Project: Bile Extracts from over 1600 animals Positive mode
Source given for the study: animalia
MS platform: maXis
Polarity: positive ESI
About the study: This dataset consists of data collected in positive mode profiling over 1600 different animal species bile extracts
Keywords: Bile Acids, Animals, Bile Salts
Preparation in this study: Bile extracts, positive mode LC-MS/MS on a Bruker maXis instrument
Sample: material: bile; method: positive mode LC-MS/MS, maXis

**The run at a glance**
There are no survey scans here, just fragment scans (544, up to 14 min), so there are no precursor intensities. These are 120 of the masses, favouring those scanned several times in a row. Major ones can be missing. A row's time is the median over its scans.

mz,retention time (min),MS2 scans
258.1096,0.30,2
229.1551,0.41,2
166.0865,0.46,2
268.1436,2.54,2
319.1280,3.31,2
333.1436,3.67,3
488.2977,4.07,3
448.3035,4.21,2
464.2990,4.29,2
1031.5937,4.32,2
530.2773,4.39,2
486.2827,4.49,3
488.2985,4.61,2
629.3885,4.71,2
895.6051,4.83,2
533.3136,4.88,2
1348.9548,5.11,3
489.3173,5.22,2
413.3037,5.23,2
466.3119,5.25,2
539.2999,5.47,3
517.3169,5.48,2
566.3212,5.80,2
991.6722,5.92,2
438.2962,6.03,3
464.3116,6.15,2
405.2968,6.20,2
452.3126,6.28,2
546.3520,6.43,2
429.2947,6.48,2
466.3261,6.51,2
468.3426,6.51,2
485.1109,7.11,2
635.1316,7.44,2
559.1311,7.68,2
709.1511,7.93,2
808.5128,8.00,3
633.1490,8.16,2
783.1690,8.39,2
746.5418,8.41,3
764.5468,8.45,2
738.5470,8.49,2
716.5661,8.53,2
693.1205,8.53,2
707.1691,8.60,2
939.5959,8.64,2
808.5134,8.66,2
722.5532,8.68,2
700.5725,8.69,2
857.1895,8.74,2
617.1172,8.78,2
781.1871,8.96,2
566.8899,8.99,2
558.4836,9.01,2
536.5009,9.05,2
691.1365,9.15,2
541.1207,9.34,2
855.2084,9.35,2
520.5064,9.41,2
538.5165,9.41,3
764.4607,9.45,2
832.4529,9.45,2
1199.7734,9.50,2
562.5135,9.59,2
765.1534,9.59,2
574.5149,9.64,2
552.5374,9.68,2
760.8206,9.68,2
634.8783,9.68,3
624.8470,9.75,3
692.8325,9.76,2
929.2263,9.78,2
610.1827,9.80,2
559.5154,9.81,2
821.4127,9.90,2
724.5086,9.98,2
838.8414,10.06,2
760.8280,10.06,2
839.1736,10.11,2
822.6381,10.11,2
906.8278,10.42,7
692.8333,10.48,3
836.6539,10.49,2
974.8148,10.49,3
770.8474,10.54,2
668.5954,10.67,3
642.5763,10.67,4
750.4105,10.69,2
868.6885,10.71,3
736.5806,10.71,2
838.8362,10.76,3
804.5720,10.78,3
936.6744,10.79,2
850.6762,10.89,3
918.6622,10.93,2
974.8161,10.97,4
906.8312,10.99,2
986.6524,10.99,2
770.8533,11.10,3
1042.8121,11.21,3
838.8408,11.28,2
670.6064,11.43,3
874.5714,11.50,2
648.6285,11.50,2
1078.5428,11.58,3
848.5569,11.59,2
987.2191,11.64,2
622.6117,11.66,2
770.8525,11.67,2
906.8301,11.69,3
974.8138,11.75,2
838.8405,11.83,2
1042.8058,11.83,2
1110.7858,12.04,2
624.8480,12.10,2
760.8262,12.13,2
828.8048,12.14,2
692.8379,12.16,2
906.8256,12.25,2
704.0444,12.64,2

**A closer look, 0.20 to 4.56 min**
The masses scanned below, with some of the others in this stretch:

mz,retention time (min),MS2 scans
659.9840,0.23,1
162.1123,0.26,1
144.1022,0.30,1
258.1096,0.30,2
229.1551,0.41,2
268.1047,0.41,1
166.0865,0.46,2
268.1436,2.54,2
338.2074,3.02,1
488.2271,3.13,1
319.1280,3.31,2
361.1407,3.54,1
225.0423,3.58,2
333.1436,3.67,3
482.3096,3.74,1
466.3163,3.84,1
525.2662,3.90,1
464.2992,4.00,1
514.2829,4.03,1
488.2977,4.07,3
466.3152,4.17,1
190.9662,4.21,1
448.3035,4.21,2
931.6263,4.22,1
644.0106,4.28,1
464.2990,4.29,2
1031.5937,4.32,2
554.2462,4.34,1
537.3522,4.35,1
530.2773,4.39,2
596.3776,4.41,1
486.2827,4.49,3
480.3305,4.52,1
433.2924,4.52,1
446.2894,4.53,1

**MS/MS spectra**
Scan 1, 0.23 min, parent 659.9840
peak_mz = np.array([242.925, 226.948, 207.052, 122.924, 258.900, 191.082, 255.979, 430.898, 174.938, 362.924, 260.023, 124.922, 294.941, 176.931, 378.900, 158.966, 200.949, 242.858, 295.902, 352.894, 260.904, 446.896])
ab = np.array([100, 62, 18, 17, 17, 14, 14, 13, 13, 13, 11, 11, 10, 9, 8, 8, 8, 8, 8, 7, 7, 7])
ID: Reads as inorganic or metal-containing ion. A better scan would help confirm this.

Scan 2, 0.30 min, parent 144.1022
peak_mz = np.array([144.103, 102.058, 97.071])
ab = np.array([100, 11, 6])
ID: Tentative composition C7H14NO2+. Another ion of the same compound would help confirm this.

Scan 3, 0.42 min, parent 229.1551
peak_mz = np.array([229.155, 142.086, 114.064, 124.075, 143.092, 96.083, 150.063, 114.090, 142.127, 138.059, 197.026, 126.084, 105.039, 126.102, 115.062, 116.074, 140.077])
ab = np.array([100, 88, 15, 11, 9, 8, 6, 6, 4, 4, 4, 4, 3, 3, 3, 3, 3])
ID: [M]+ of C11H21N2O3; best candidate, uncertain: Tmap, CC(C(=O)N1CCCC1C(=O)[O-])[N+](C)(C)C. A better scan would help confirm this.
Peak assignments:
  114.090 = C6H12NO+
  124.075 = C7H10NO+
  142.086 = C7H12NO2+ loss of C4H9NO
  229.155 = C11H21N2O3+ (precursor)
Candidates for C11H20N2O3 [M]+, with the chance of each:
  Tmap, CC(C(=O)N1CCCC1C(=O)[O-])[N+](C)(C)C 0.63
  none of these 0.37

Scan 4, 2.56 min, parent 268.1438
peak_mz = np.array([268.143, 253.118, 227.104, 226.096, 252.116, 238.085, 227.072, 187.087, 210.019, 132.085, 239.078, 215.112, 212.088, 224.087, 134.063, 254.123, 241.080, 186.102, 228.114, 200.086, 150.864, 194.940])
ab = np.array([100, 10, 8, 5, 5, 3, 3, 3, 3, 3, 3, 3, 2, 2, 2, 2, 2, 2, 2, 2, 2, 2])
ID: Tentative composition C16H18N3O+.
Peak assignments:
  186.102 = C11H12N3+ loss of C5H6O
  187.087 = C11H11N2O+ loss of C5H7N
  226.096 = C13H12N3O+ loss of C3H6
  228.114 = C13H14N3O+ loss of C3H4
  252.116 = C15H14N3O+ loss of CH4
  268.143 = C16H18N3O+ (precursor)
Candidates for C16H18N3O [M]+, with the chance of each:
  [7-(dimethylamino)phenoxazin-3-ylidene]-dimethylazanium, CN(C)c1ccc2nc3ccc(=[N+](C)C)cc-3oc2c1 0.13
  none of these 0.87

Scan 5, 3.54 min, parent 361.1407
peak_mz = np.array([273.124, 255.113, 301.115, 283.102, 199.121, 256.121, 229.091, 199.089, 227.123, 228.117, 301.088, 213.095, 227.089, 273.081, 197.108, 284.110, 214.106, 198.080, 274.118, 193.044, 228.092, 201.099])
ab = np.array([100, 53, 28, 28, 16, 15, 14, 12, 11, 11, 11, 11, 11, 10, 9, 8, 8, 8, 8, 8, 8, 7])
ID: C18H21N2O6+; most likely C18H20N2O6 as [M+H]+. No structure assigned. A better scan would help confirm this.
Peak assignments:
  193.044 = C5H9N2O6+
  197.108 = C13H13N2+
  199.089 = C12H11N2O+
  199.121 = C13H15N2+
  214.106 = C10H16NO4+
  255.113 = C15H15N2O2+
  273.124 = C15H17N2O3+ loss of C3H4O3
  284.110 = C13H18NO6+ loss of C5H3N
  301.115 = C16H17N2O4+ loss of C2H4O2

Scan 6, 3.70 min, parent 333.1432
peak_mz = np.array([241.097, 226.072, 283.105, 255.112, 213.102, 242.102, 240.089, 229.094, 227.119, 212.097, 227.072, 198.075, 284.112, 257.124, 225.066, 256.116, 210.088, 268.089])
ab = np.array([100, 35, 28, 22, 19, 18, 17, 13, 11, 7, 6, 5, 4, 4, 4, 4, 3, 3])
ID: C17H21N2O5+; most likely C17H20N2O5 as [M+H]+. No structure assigned.
Peak assignments:
  198.075 = C9H12NO4+
  213.102 = C13H13N2O+
  226.072 = C10H12NO5+
  227.119 = C14H15N2O+
  241.097 = C14H13N2O2+ loss of C3H8O3
  255.112 = C15H15N2O2+ loss of C2H6O3
  283.105 = C16H15N2O3+

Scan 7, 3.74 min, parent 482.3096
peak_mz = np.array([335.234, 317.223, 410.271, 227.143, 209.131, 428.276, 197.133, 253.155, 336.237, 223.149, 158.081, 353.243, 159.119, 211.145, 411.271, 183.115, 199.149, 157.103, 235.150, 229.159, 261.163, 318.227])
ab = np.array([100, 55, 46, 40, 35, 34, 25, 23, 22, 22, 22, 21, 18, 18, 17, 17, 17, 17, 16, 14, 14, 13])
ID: C26H44NO7+; most likely C26H43NO7 as [M+H]+. No structure assigned.
Peak assignments:
  157.103 = C12H13+
  158.081 = C7H12NO3+
  183.115 = C14H15+
  197.133 = C15H17+
  199.149 = C15H19+
  209.131 = C16H17+
  223.149 = C17H19+
  227.143 = C16H19O+
  229.159 = C16H21O+
  235.150 = C18H19+
  261.163 = C20H21+
  317.223 = C24H29+
  335.234 = C24H31O+
  410.271 = C26H36NO3+
  411.271 = C23H39O6+ loss of C3H5NO
Candidates for C26H43NO7 [M+H]+, with the chance of each:
  CC(CCC(=O)NCC(=O)O)C1CCC2C3C(O)CC4C(O)C(O)CCC4(C)C3CC(O)C12C 0.06
  CC(CCC(=O)NCC(=O)O)C1CCC2C3C(O)C(O)C4CC(O)CCC4(C)C3CC(O)C12C (in silico) 0.05
  CC(CCC(=O)NCC(=O)O)C1CCC2C3C(O)CC4CC(O)CC(O)C4(C)C3CC(O)C12C (in silico) 0.03
  none of these 0.86

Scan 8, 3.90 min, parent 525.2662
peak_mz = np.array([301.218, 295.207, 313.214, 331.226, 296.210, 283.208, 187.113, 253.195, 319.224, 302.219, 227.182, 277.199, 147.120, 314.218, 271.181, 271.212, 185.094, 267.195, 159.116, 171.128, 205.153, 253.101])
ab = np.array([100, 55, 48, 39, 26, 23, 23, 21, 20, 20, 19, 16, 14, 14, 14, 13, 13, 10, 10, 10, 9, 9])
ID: C27H41O10+; most likely C27H40O10 as [M+H]+. No structure assigned.
Peak assignments:
  159.116 = C12H15+
  185.094 = C13H13O+
  187.113 = C13H15O+
  253.101 = C20H13+
  253.195 = C19H25+
  267.195 = C16H27O3+
  277.199 = C14H29O5+
  283.208 = C20H27O+
  295.207 = C21H27O+
  301.218 = C20H29O2+
  313.214 = C21H29O2+
  319.224 = C20H31O3+
  331.226 = C21H31O3+
Candidates for C27H40O10 [M+H]+, with the chance of each:
  CC12CC(=O)C3C(CCC4CC(O)CCC43C)C1CCC2C(=O)COC1OC(C(=O)O)C(O)C(O)C1O 0.08
  CC12CC(=O)C3C(CCC4CC(OC5OC(C(=O)O)C(O)C(O)C5O)CCC43C)C1CCC2C(=O)CO 0.07
  CC12CCC(=O)CC1CCC1C2CCC2(C)C1CCC2(O)C(=O)COC1OC(C(=O)O)C(O)C(O)C1O (in silico) 0.03
  none of these 0.82

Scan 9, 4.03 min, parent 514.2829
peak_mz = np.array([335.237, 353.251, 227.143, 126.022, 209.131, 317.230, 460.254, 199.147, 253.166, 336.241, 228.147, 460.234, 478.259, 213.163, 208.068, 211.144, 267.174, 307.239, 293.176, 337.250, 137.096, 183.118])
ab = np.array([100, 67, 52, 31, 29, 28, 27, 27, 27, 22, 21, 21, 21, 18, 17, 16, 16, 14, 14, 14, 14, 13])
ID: Composition C26H44NO7S+; not identified further.
Peak assignments:
  126.022 = C2H8NO3S+
  137.096 = C9H13O+
  183.118 = C14H15+
  199.147 = C15H19+
  209.131 = C16H17+
  213.163 = C16H21+
  227.143 = C16H19O+
  253.166 = C11H25O6+
  267.174 = C19H23O+
  307.239 = C23H31+
  337.250 = C24H33O+
  460.234 = C22H38NO7S+ loss of C4H6
  460.254 = C26H38NO4S+ loss of 3 H2O
  478.259 = C26H40NO5S+ loss of 2 H2O

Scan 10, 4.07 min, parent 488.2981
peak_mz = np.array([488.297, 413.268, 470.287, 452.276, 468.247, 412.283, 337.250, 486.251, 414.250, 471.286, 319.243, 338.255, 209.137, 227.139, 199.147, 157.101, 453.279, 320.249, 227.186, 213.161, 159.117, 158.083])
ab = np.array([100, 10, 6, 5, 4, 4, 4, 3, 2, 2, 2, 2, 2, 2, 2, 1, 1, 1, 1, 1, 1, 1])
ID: [M+Na]+ of C26H43NO6: glycocholic acid, CC(CCC(=O)NCC(=O)O)C1CCC2C3C(O)CC4CC(O)CCC4(C)C3CC(O)C12C, or an isomer much like it.
Peak assignments:
  157.101 = C12H13+
  159.117 = C12H15+
  209.137 = C9H21O5+
  227.139 = C14H20NaO+
  470.287 = C26H41NNaO5+ loss of H2O
  488.297 = C26H43NNaO6+ (precursor)
Candidates for C26H43NO6 [M+Na]+, with the chance of each:
  glycocholic acid, CC(CCC(=O)NCC(=O)O)C1CCC2C3C(O)CC4CC(O)CCC4(C)C3CC(O)C12C 0.48
  CC(CCC(=O)NCC(=O)O)C1CCC2C3(O)CCC4CC(O)CCC4(C)C3CC(O)C12C 0.08
  CC(CCC(=O)NCC(=O)O)C1CCC2C3CC(O)C4CC(O)CCC4(C)C3CC(O)C12C 0.03
  none of these 0.41

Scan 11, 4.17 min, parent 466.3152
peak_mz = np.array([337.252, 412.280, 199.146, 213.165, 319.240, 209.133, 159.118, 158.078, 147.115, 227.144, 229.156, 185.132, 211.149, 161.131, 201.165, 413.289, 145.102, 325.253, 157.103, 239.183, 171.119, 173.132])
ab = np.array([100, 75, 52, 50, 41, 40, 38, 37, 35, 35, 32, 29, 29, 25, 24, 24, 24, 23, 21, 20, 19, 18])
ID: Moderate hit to glycocholic acid, CC(CCC(=O)NCC(=O)O)C1CCC2C3C(O)CC4CC(O)CCC4(C)C3CC(O)C12C; C26H43NO6 as [M+H]+. The formula is firmer than the structure. The isomer glycohyocholic acid (CC(CCC(=O)NCC(=O)O)C1CCC2C3C(O)C(O)C4CC(O)CCC4(C)C3CCC12C) fits about as well.
Peak assignments:
  145.102 = C11H13+
  147.115 = C11H15+
  159.118 = C12H15+
  161.131 = C12H17+
  171.119 = C13H15+
  173.132 = C13H17+
  185.132 = C14H17+
  199.146 = C15H19+
  201.165 = C15H21+
  209.133 = C16H17+
  211.149 = C16H19+
  213.165 = C16H21+
  227.144 = C16H19O+
  319.240 = C24H31+
  337.252 = C24H33O+
  413.289 = C23H41O6+ loss of C3H3N

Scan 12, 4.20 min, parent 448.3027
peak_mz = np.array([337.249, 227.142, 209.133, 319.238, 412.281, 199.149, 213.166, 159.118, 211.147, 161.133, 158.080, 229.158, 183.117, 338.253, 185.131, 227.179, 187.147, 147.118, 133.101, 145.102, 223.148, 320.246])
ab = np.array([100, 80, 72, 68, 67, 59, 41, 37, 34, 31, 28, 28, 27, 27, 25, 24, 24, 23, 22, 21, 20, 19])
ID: Comes out with scan 11, and together they fit one molecule, C26H43NO6, as [M+H]+ there and [M+H-H2O]+ here. The ion is then C26H42NO5+.
Peak assignments:
  133.101 = C10H13+
  145.102 = C11H13+
  147.118 = C11H15+
  158.080 = C7H12NO3+
  159.118 = C12H15+
  161.133 = C12H17+
  183.117 = C14H15+
  185.131 = C14H17+
  187.147 = C14H19+
  199.149 = C15H19+
  209.133 = C16H17+
  211.147 = C16H19+
  213.166 = C16H21+
  223.148 = C17H19+
  227.142 = C16H19O+
  227.179 = C17H23+
  229.158 = C16H21O+
  320.246 = C16H34NO5+
  337.249 = C24H33O+
  412.281 = C26H38NO3+ loss of 2 H2O

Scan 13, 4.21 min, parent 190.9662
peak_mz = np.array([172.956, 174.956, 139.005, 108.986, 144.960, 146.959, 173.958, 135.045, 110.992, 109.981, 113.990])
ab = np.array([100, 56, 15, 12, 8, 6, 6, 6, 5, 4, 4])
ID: C7H5Cl2O2+; most likely C7H4Cl2O2 as [M+H]+. No structure assigned.
Peak assignments:
  144.960 = C6H3Cl2+ loss of CH2O2
  172.956 = C7H3Cl2O+ loss of H2O
Candidates for C7H4Cl2O2 [M+H]+, with the chance of each:
  2,4-Dichlorobenzoic acid, O=C(O)c1ccc(Cl)cc1Cl 0.45
  2,6-dichlorobenzoic acid, O=C(O)c1c(Cl)cccc1Cl 0.05
  2,5-dichlorobenzoic acid, O=C(O)c1cc(Cl)ccc1Cl 0.05
  none of these 0.45

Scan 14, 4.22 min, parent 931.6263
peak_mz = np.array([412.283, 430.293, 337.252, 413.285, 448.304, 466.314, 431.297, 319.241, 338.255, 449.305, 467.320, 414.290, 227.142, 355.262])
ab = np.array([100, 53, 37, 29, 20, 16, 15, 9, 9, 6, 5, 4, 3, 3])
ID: Elutes with scan 11, and the two masses fit one molecule, C26H43NO6, as [M+H]+ there and [2M+H]+ here. The ion is then C52H87N2O12+.
Peak assignments:
  412.283 = C26H38NO3+
  430.293 = C26H40NO4+

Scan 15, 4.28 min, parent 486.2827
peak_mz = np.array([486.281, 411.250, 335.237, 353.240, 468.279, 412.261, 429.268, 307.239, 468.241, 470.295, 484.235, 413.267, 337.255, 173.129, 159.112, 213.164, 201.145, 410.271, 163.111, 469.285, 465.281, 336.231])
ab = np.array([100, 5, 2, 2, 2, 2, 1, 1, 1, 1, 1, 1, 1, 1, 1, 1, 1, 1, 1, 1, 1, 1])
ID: Tentative composition C26H41NNaO6+. A better scan would help confirm this.
Peak assignments:
  337.255 = C24H33O+
  410.271 = C26H36NO3+
  411.250 = C24H36NaO4+ loss of C2H5NO2
  429.268 = C26H37O5+
  486.281 = C26H41NNaO6+ (precursor)

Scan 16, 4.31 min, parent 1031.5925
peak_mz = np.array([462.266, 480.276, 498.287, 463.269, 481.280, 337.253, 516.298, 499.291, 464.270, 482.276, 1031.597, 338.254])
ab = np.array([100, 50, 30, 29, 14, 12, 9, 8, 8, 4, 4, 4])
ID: Composition C52H91N2O14S2+; not identified further. Class: Steroids and steroid derivatives.

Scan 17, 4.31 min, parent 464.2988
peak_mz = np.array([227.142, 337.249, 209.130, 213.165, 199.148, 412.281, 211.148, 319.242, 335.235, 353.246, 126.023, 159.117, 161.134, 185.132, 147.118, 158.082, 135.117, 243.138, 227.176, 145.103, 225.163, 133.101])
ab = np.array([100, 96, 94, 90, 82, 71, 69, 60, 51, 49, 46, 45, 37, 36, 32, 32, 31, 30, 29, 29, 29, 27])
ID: Composition C26H42NO6+; not identified further.
Peak assignments:
  133.101 = C10H13+
  135.117 = C10H15+
  145.103 = C11H13+
  147.118 = C11H15+
  158.082 = C7H12NO3+
  159.117 = C12H15+
  185.132 = C14H17+
  199.148 = C15H19+
  209.130 = C16H17+
  211.148 = C16H19+
  213.165 = C16H21+
  225.163 = C17H21+
  227.142 = C16H19O+
  243.138 = C16H19O2+
  319.242 = C24H31+
  335.235 = C24H31O+
  353.246 = C24H33O2+

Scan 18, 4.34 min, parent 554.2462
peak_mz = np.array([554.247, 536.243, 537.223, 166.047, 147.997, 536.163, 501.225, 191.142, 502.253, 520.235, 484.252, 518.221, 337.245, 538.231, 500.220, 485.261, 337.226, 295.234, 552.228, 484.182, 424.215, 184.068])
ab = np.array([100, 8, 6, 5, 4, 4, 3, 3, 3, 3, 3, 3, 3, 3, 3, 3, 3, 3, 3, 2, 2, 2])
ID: Tentative composition C29H36N3O8+. A better scan would help confirm this.
Peak assignments:
  337.226 = C22H29N2O+
  484.182 = C28H26N3O5+
  500.220 = C29H30N3O5+ loss of 3 H2O
  501.225 = C26H33N2O8+ loss of C3H3N
  536.243 = C29H34N3O7+ loss of H2O
  537.223 = C29H33N2O8+ loss of NH3
  554.247 = C29H36N3O8+ (precursor)

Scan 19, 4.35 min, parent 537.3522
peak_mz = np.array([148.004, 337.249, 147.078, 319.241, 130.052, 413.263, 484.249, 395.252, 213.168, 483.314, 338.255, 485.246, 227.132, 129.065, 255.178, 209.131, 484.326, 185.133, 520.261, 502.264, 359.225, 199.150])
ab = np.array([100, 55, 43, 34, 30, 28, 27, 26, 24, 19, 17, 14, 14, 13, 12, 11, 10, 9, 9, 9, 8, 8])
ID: Likely Gln-CA, CC(CCC(=O)NC(CCC(N)=O)C(=O)O)C1CCC2C3C(O)CC4CC(O)CCC4(C)C3CC(O)C12C or a close isomer (C29H48N2O7, [M+H]+).
Peak assignments:
  129.065 = C5H9N2O2+
  147.078 = C5H11N2O3+
  185.133 = C14H17+
  199.150 = C15H19+
  209.131 = C16H17+
  319.241 = C19H31N2O2+
  337.249 = C19H33N2O3+
  359.225 = C22H31O4+
  395.252 = C21H35N2O5+
  413.263 = C21H37N2O6+
  484.326 = C26H46NO7+ loss of C3H3N
Candidates for C29H48N2O7 [M+H]+, with the chance of each:
  Gln-CA, CC(CCC(=O)NC(CCC(N)=O)C(=O)O)C1CCC2C3C(O)CC4CC(O)CCC4(C)C3CC(O)C12C 0.21
  none of these 0.79

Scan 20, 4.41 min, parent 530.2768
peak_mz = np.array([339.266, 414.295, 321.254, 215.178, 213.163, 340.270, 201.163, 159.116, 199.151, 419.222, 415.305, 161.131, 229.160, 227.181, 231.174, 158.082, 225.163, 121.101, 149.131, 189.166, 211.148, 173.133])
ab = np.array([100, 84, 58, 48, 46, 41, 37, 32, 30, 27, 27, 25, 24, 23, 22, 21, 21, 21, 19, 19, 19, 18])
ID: [M+H]+ of C26H43NO8S; best candidate, uncertain: glycodeoxycholic acid 3-sulfate, CC(CCC(=O)NCC(=O)O)C1CCC2C3CCC4CC(OS(=O)(=O)O)CCC4(C)C3CC(O)C12C.
Peak assignments:
  121.101 = C9H13+
  149.131 = C11H17+
  158.082 = C7H12NO3+
  159.116 = C12H15+
  161.131 = C12H17+
  173.133 = C13H17+
  199.151 = C12H23S+
  201.163 = C15H21+
  211.148 = C16H19+
  213.163 = C16H21+
  215.178 = C16H23+
  225.163 = C17H21+
  231.174 = C16H23O+
  339.266 = C24H35O+
  415.305 = C23H43O6+
  419.222 = C24H35O4S+
Candidates for C26H43NO8S [M+H]+, with the chance of each:
  glycodeoxycholic acid 3-sulfate, CC(CCC(=O)NCC(=O)O)C1CCC2C3CCC4CC(OS(=O)(=O)O)CCC4(C)C3CC(O)C12C 0.54
  CC(CCC(=O)NCC(=O)O)C1CCC2C3C(O)CC4CC(OS(=O)(=O)O)CCC4(C)C3CCC12C 0.09
  glycochenodeoxycholic acid 7-sulfate, CC(CCC(=O)NCC(=O)O)C1CCC2C3C(OS(=O)(=O)O)CC4CC(O)CCC4(C)C3CCC12C 0.05
  none of these 0.32

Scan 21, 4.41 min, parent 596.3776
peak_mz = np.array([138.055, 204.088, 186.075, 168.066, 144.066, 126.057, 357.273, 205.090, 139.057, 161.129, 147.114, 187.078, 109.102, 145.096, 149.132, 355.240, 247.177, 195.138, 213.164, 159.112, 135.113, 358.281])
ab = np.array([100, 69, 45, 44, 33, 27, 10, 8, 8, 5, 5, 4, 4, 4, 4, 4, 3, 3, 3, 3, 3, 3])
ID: Tentatively CC(=O)NC1C(OC2CC3C4CCC(C(C)CCC(=O)O)C4(C)CCC3C3(C)CCC(O)CC23)OC(CO)C(O)C1O or a related isomer (C32H53NO9, [M+H]+).
Peak assignments:
  109.102 = C8H13+
  126.057 = C6H8NO2+
  138.055 = C7H8NO2+
  144.066 = C6H10NO3+
  168.066 = C8H10NO3+
  186.075 = C8H12NO4+
  204.088 = C8H14NO5+
Candidates for C32H53NO9 [M+H]+, with the chance of each:
  CC(=O)NC1C(OC2CC3C4CCC(C(C)CCC(=O)O)C4(C)CCC3C3(C)CCC(O)CC23)OC(CO)C(O)C1O 0.11
  CC(=O)NC1C(OC2CCC3(C)C(C2)CC(O)C2C3CCC3(C)C(C(C)CCC(=O)O)CCC23)OC(CO)C(O)C1O 0.08
  CC(=O)NC1C(OC2CC3CC(O)CCC3(C)C3CCC4(C)C(C(C)CCC(=O)O)CCC4C23)OC(CO)C(O)C1O 0.05
  CC(=O)NC1C(OC2CCC3(C)C(CCC4C3CC(O)C3(C)C(C(C)CCC(=O)O)CCC43)C2)OC(CO)C(O)C1O 0.05
  CC(=O)NC1C(OC2CCC3(C)C(C2)C(O)CC2C4CCC(C(C)CCC(=O)O)C4(C)CCC23)OC(CO)C(O)C1O 0.04
  none of these 0.67

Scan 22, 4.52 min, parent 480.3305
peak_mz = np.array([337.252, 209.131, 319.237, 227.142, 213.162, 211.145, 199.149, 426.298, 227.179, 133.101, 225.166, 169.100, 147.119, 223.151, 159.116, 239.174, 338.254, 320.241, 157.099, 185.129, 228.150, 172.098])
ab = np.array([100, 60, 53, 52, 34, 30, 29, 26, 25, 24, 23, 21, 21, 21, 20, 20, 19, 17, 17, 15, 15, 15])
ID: Formula C27H45NO6, ion [M+H]+. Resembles Ala-CA (CC(NC(=O)CCC(C)C1CCC2C3C(O)CC4CC(O)CCC4(C)C3CC(O)C12C)C(=O)O) but not peak for peak; possibly an isomer.
Peak assignments:
  133.101 = C10H13+
  159.116 = C12H15+
  172.098 = C8H14NO3+
  199.149 = C15H19+
  209.131 = C16H17+
  213.162 = C16H21+
  225.166 = C17H21+
  227.142 = C16H19O+
  227.179 = C17H23+
  337.252 = C24H33O+

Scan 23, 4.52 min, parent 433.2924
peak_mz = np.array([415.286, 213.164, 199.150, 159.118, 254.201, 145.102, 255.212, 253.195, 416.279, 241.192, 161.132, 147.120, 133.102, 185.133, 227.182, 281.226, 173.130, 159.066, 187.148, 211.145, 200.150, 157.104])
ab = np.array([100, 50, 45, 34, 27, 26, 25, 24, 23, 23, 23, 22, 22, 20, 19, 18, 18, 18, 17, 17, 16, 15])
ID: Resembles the [M+H-2H2O]+ spectrum of Varanic acid (CC(CCC(O)C(C)C(=O)O)C1CCC2C3C(O)CC4CC(O)CCC4(C)C3CC(O)C12C, m/z 431.3156); the precursor differs by +O -CH2. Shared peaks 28, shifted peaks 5. Ion formula C26H41O5+. Treat the relationship as a lead only.
Peak assignments:
  133.102 = C10H13+
  145.102 = C11H13+
  159.066 = C7H11O4+
  159.118 = C12H15+
  161.132 = C12H17+
  185.133 = C14H17+
  187.148 = C14H19+
  199.150 = C15H19+
  213.164 = C16H21+
  227.182 = C17H23+
  253.195 = C19H25+
  255.212 = C19H27+
  281.226 = C21H29+
  415.286 = C26H39O4+ loss of H2O

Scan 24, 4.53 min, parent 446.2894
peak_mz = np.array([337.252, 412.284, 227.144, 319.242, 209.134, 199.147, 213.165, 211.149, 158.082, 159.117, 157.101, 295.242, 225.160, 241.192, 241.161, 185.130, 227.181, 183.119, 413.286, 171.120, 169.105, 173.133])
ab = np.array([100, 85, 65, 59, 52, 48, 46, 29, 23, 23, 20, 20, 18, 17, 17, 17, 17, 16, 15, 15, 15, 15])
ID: C26H40NO5+; most likely C26H43NO7 as [M+H-2H2O]+. No structure assigned. Class: Steroids and steroid derivatives.
Peak assignments:
  157.101 = C12H13+
  158.082 = C7H12NO3+
  159.117 = C12H15+
  173.133 = C13H17+
  199.147 = C15H19+
  209.134 = C16H17+
  211.149 = C16H19+
  213.165 = C16H21+
  227.144 = C16H19O+
  227.181 = C17H23+
  241.161 = C17H21O+
  295.242 = C22H31+
  319.242 = C24H31+
  337.252 = C24H33O+

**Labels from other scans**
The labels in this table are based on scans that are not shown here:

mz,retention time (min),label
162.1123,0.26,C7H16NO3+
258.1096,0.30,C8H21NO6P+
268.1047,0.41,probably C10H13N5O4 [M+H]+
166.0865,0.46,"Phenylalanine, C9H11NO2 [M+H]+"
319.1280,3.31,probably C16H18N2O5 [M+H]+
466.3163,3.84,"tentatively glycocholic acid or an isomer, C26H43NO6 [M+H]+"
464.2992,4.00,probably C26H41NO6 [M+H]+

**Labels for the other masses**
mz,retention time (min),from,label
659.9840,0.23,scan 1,probably an inorganic or metal-containing ion
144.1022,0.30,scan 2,tentatively C7H14NO2+
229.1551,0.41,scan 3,"tentatively Tmap, C11H21N2O3 [M]+"
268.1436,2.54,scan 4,tentatively C16H18N3O+
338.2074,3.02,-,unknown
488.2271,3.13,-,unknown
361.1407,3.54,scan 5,probably C18H20N2O6 [M+H]+
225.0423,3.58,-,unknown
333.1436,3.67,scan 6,probably C17H20N2O5 [M+H]+
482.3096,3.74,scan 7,probably C26H43NO7 [M+H]+
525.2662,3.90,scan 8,probably C27H40O10 [M+H]+
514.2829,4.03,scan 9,C26H44NO7S+
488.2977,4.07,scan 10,"glycocholic acid or an isomer, C26H43NO6 [M+Na]+"
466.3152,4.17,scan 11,"tentatively glycocholic acid or an isomer, C26H43NO6 [M+H]+"
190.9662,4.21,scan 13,probably C7H4Cl2O2 [M+H]+
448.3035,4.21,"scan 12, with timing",probably [M+H-H2O]+ of the molecule that gives 466.3152 (tentatively glycocholic acid or an isomer)
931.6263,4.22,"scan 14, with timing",probably [2M+H]+ of the molecule that gives 466.3152 (tentatively glycocholic acid or an isomer)
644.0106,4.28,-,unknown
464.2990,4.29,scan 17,C26H42NO6+
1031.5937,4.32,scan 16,C52H91N2O14S2+
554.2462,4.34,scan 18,tentatively C29H36N3O8+
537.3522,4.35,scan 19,"likely Gln-CA or an isomer, C29H48N2O7 [M+H]+"
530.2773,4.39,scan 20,"tentatively glycodeoxycholic acid 3-sulfate, C26H43NO8S [M+H]+"
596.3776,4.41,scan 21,"tentatively CC(=O)NC1C(OC2CC3C4CCC(C(C)CCC(=O)O)C4(C)CCC3C3(C)CCC(O)CC23)OC(CO)C(O)C1O or an isomer, C32H53NO9 [M+H]+"
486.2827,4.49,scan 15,tentatively C26H41NNaO6+
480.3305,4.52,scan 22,"tentatively Ala-CA or an isomer, C27H45NO6 [M+H]+"
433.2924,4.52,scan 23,C26H41O5+
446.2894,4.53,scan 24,probably C26H43NO7 [M+H-2H2O]+

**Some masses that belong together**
- At 4.17 min, 3 masses probably come from one molecule, tentatively glycocholic acid or an isomer (C26H43NO6): 466.3152 [M+H]+, 448.3035 [M+H-H2O]+ and 931.6263 [2M+H]+.